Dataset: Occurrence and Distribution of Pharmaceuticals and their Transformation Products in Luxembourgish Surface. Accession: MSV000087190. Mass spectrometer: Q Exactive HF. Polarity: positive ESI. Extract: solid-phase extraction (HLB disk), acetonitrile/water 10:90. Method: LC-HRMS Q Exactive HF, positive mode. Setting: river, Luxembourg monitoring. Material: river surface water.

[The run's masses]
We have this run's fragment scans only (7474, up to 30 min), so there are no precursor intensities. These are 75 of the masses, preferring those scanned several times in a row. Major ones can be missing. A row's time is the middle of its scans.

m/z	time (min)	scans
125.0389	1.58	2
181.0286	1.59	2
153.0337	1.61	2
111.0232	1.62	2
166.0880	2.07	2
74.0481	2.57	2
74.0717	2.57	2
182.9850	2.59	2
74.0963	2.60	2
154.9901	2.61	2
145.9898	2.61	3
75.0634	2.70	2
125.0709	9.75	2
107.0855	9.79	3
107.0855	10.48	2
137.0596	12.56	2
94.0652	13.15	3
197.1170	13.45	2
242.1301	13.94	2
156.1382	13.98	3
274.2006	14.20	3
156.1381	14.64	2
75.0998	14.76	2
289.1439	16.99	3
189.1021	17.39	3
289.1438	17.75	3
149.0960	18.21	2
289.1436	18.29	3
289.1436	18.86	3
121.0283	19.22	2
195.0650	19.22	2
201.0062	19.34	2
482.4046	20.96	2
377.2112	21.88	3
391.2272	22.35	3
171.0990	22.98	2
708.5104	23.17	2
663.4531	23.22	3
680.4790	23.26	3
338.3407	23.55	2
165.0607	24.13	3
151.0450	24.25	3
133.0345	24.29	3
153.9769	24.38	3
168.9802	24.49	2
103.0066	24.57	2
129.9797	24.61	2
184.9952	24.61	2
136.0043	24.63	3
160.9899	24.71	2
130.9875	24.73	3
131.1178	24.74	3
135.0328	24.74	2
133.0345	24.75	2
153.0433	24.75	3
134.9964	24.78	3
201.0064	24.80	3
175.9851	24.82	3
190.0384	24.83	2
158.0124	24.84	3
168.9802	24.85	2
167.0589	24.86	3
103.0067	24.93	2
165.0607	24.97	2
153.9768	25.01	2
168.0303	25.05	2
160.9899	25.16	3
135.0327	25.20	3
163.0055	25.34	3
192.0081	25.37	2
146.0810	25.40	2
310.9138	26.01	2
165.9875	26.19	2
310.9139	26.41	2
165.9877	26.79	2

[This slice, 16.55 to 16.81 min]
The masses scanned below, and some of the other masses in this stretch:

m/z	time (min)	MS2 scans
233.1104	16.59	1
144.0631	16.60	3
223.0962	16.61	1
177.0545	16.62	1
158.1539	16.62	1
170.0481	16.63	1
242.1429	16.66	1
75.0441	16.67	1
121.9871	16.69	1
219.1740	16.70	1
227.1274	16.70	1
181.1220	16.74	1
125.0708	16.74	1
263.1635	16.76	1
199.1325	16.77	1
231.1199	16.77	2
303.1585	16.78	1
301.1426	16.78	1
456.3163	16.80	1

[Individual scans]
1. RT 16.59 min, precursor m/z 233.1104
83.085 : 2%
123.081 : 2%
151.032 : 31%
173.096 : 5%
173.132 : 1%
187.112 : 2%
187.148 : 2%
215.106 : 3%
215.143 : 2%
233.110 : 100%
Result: Tentatively N-Cyclohexyl-1,3-benzothiazol-2-amine, c1ccc2sc(NC3CCCCC3)nc2c1 or a related isomer (C13H16N2S, [M+H]+). A better scan would help confirm this. Confidence 0.51.
Fragment ions: 83.085: C6H11+; 151.032: C7H7N2S+ (loss of C6H10); 173.132: C13H17+ (loss of N2S); 233.110: precursor

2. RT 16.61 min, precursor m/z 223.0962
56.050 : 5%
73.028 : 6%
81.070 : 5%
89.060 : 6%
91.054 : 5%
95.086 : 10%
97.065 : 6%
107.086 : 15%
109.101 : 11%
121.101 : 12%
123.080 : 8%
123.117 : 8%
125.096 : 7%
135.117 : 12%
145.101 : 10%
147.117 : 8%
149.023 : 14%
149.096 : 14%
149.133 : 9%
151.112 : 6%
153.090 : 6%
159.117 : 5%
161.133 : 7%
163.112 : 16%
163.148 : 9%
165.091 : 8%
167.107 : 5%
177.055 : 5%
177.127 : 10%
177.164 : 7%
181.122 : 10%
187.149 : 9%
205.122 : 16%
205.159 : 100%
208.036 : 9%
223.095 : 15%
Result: Ion formula C12H15O4+; adduct and structure open. A better scan would help confirm this.

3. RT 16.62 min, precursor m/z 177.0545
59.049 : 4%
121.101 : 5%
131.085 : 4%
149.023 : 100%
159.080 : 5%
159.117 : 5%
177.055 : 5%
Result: Tentatively Monoethyl phthalate, CCOC(=O)c1ccccc1C(=O)O (C10H10O4, [M+H-H2O]+). Confidence 0.64.
Fragment ions: 149.023: C8H5O3+ (loss of C2H4); 177.055: precursor
Structure candidates for C10H10O4 [M+H-H2O]+, most likely first: 64% Monoethyl phthalate, CCOC(=O)c1ccccc1C(=O)O; 36% other

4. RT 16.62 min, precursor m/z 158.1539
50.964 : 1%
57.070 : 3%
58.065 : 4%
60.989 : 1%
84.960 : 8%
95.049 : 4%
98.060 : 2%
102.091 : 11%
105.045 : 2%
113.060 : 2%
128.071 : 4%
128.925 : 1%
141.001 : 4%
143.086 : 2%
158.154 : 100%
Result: Ion formula C9H20NO+; adduct and structure open. A better scan would help confirm this.

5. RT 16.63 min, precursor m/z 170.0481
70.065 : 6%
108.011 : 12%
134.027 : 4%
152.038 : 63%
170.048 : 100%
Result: Tentatively 2-(2-hydroxyethylamino)ethanesulfonic acid, O=S(=O)(O)CCNCCO (C4H11NO4S, [M+H]+). Confidence 0.58.
Fragment ions: 70.065: C4H8N+; 108.011: C2H6NO2S+ (loss of C2H6O2); 134.027: C4H8NO2S+ (loss of 2 H2O); 152.038: C4H10NO3S+ (loss of H2O); 170.048: precursor
Structure candidates for C4H11NO4S [M+H]+, most likely first: 58% 2-(2-hydroxyethylamino)ethanesulfonic acid, O=S(=O)(O)CCNCCO; 42% other

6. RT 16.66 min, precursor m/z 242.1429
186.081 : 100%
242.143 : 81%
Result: [M+H]+ of C10H19N5S, probably Terbutryn, CCNc1nc(NC(C)(C)C)nc(SC)n1. Confidence 0.83.
Fragment ions: 186.081: C6H12N5S+ (piece *Nc1nc(NCC)nc(SC)n1); 242.143: precursor
Structure candidates for C10H19N5S [M+H]+, most likely first: 83% Terbutryn, CCNc1nc(NC(C)(C)C)nc(SC)n1; 4% Prometryn, CSc1nc(NC(C)C)nc(NC(C)C)n1; 13% other

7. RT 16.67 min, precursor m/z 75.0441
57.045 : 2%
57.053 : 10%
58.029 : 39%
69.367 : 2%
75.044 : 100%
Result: C3H7O2+; most likely C3H6O2 as [M+H]+. No structure assigned.

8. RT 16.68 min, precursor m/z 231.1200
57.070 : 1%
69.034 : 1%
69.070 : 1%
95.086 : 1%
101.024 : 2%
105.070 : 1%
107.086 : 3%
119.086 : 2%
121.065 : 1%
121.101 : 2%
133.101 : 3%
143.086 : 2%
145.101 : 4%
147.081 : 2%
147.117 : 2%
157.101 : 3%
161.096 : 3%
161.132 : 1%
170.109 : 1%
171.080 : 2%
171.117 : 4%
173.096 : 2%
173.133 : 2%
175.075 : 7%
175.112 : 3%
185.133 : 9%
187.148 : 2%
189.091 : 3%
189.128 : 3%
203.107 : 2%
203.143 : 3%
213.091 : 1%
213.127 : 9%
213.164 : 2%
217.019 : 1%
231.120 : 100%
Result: Fragments with one fitting formula: 173.133 C13H17+, 171.117 C13H15+, 157.101 C12H13+, 147.117 C11H15+, 145.101 C11H13+, 143.086 C11H11+, 133.101 C10H13+, 121.101 C9H13+, 119.086 C9H11+, 107.086 C8H11+, 105.070 C8H9+, 95.086 C7H11+, 69.070 C5H9+, 57.070 C4H9+.

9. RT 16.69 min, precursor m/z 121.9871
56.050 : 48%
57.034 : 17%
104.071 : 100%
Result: Not annotated.

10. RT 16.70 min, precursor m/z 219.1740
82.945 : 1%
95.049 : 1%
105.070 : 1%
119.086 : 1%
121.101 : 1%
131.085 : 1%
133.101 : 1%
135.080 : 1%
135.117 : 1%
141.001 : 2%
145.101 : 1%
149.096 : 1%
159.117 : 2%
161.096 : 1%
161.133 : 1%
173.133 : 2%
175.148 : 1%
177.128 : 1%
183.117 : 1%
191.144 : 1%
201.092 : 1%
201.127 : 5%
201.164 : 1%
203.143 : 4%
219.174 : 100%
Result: Ion formula C15H23O+; adduct and structure open. Confidence 1.00. Likely class: Prenol lipids.
Fragment ions: 95.049: C6H7O+; 105.070: C8H9+; 119.086: C9H11+; 121.101: C9H13+ (loss of C6H10O); 131.085: C10H11+ (loss of C5H12O); 133.101: C10H13+ (loss of C5H10O); 135.080: C9H11O+ (loss of C6H12); 135.117: C10H15+ (loss of C5H8O); 145.101: C11H13+ (loss of C4H10O); 149.096: C10H13O+ (loss of C5H10); 159.117: C12H15+ (loss of C3H8O); 161.096: C11H13O+ (loss of C4H10); 161.133: C12H17+ (loss of C3H6O); 173.133: C13H17+ (loss of C2H6O); 175.148: C13H19+ (loss of C2H4O); 177.128: C12H17O+ (loss of C3H6); 191.144: C13H19O+ (loss of C2H4); 201.164: C15H21+ (loss of H2O); 203.143: C14H19O+ (loss of CH4); 219.174: precursor

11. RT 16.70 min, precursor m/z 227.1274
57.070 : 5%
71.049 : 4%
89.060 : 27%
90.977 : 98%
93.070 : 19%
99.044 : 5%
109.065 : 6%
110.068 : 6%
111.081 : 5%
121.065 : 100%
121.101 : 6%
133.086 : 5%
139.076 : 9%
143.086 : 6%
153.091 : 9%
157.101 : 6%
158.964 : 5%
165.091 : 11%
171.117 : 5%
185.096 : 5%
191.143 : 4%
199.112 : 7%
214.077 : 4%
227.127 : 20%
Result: Tentatively 2-[2-(2-phenoxyethoxy)ethoxy]ethanol, OCCOCCOCCOc1ccccc1 (C12H18O4, [M+H]+). Confidence 0.62.
Fragment ions: 57.070: C4H9+; 71.049: C4H7O+; 89.060: C4H9O2+; 93.070: C7H9+; 99.044: C5H7O2+; 109.065: C7H9O+; 111.081: C7H11O+; 121.065: C8H9O+; 121.101: C9H13+; 133.086: C6H13O3+ (loss of C6H6O); 139.076: C8H11O2+ (loss of C4H8O2); 143.086: C11H11+; 153.091: C9H13O2+ (loss of C3H6O2); 165.091: C10H13O2+ (loss of C2H6O2); 227.127: precursor
Structure candidates for C12H18O4 [M+H]+, most likely first: 62% 2-[2-(2-phenoxyethoxy)ethoxy]ethanol, OCCOCCOCCOc1ccccc1; 38% other

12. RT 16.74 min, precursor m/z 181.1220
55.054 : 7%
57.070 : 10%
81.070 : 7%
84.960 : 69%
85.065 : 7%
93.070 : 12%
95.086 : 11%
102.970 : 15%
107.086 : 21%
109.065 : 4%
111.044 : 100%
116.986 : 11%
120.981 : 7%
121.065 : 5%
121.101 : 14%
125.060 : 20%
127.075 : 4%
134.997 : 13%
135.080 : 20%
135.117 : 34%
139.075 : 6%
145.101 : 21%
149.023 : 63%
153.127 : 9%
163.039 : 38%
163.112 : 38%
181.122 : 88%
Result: C11H17O2+; most likely C11H16O2 as [M+H]+. No structure assigned. Confidence 0.74.
Fragment ions: 55.054: C4H7+; 57.070: C4H9+; 81.070: C6H9+; 85.065: C5H9O+ (loss of C6H8O); 93.070: C7H9+ (loss of C4H8O2); 95.086: C7H11+ (loss of C4H6O2); 107.086: C8H11+ (loss of C3H6O2); 109.065: C7H9O+ (loss of C4H8O); 111.044: C6H7O2+ (loss of C5H10); 121.065: C8H9O+ (loss of C3H8O); 121.101: C9H13+ (loss of C2H4O2); 125.060: C7H9O2+ (loss of C4H8); 127.075: C7H11O2+ (loss of C4H6); 135.080: C9H11O+ (loss of C2H6O); 135.117: C10H15+ (loss of CH2O2); 139.075: C8H11O2+ (loss of C3H6); 145.101: C11H13+ (loss of 2 H2O); 153.127: C10H17O+ (loss of CO); 163.112: C11H15O+ (loss of H2O); 181.122: precursor
Structure candidates for C11H16O2 [M+H]+, most likely first: 23% Dihydroactinidiolide, CC1(C)CCCC2(C)OC(=O)C=C12; 77% other

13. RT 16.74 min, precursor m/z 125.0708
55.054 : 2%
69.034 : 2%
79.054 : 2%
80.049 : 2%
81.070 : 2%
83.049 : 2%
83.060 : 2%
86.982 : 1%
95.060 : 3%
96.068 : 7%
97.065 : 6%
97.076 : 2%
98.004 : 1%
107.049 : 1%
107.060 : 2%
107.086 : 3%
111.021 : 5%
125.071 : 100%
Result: C6H9N2O+; most likely C6H8N2O as [M+H]+. No structure assigned. Confidence 0.84.
Fragment ions: 55.054: C4H7+ (loss of C2H2N2O); 69.034: C4H5O+ (loss of C2H4N2); 80.049: C5H6N+ (loss of CH3NO); 83.049: C5H7O+ (loss of CH2N2); 83.060: C4H7N2+ (loss of C2H2O); 95.060: C5H7N2+ (loss of CH2O); 97.076: C5H9N2+ (loss of CO); 107.060: C6H7N2+ (loss of H2O); 125.071: precursor
Structure candidates for C6H8N2O [M+H]+, most likely first: 23% Cn1cnc(CC=O)c1; 7% 2-(3-methylimidazol-4-yl)acetaldehyde, Cn1cncc1CC=O; 70% other

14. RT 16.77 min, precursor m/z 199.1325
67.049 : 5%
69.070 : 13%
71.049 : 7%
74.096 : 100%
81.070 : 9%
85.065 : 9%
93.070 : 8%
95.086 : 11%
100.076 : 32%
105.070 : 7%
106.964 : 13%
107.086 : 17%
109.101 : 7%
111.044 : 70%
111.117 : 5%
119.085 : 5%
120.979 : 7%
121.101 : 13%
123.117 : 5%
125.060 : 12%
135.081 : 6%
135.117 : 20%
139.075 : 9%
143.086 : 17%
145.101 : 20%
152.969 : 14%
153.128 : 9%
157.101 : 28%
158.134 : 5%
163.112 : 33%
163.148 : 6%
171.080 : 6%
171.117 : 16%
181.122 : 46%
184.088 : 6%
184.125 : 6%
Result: C11H19O3+; most likely C11H18O3 as [M+H]+. No structure assigned. Confidence 0.91.
Fragment ions: 69.070: C5H9+; 71.049: C4H7O+; 81.070: C6H9+; 85.065: C5H9O+; 93.070: C7H9+; 95.086: C7H11+; 105.070: C8H9+; 107.086: C8H11+ (loss of C3H8O3); 109.101: C8H13+ (loss of C3H6O3); 111.044: C6H7O2+ (loss of C5H12O); 111.117: C8H15+ (loss of C3H4O3); 119.085: C9H11+; 121.101: C9H13+ (loss of C2H6O3); 123.117: C9H15+ (loss of C2H4O3); 125.060: C7H9O2+ (loss of C4H10O); 135.081: C9H11O+; 135.117: C10H15+ (loss of CH2O2 + H2O); 139.075: C8H11O2+ (loss of C3H8O); 145.101: C11H13+ (loss of 3 H2O); 153.128: C10H17O+ (loss of CH2O2); 163.112: C11H15O+ (loss of 2 H2O); 181.122: C11H17O2+ (loss of H2O)

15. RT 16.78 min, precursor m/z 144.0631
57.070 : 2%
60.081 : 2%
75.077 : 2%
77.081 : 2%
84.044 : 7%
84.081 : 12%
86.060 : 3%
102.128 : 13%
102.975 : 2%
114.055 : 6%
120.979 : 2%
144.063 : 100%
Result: Fragments with one fitting formula: 60.081 C3H10N+.

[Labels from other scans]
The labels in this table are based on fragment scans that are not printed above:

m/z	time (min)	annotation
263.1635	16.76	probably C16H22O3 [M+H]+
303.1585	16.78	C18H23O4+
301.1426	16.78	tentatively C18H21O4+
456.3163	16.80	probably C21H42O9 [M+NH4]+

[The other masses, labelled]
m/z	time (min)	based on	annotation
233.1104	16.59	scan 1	tentatively N-Cyclohexyl-1,3-benzothiazol-2-amine or an isomer, C13H16N2S [M+H]+, usually a lab contaminant
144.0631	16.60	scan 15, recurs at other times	unassigned (perhaps background, or a peak's tail)
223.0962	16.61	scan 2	probably C12H15O4+
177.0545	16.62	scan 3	tentatively Monoethyl phthalate, C10H10O4 [M+H-H2O]+, usually a lab contaminant
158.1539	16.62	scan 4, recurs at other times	probably C9H20NO+ (perhaps background, or a peak's tail)
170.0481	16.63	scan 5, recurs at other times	tentatively 2-(2-hydroxyethylamino)ethanesulfonic acid, C4H11NO4S [M+H]+ (perhaps background, or a peak's tail)
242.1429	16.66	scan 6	likely Terbutryn, C10H19N5S [M+H]+
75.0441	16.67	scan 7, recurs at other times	probably C3H6O2 [M+H]+ (perhaps background, or a peak's tail)
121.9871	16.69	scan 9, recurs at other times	unassigned (perhaps background, or a peak's tail)
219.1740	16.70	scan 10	C15H23O+
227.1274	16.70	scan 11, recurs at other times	tentatively 2-[2-(2-phenoxyethoxy)ethoxy]ethanol, C12H18O4 [M+H]+, usually a lab contaminant (perhaps background, or a peak's tail)
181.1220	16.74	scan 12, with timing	probably [M+H-H2O]+ of the molecule that gives 199.1325 (C11H18O3)
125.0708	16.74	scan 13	probably C6H8N2O [M+H]+
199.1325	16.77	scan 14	probably C11H18O3 [M+H]+
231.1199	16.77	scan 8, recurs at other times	unassigned (perhaps background, or a peak's tail)

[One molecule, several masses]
- At 16.77 min, 2 masses probably come from one molecule, C11H18O3: 199.1325 [M+H]+ and 181.1220 [M+H-H2O]+.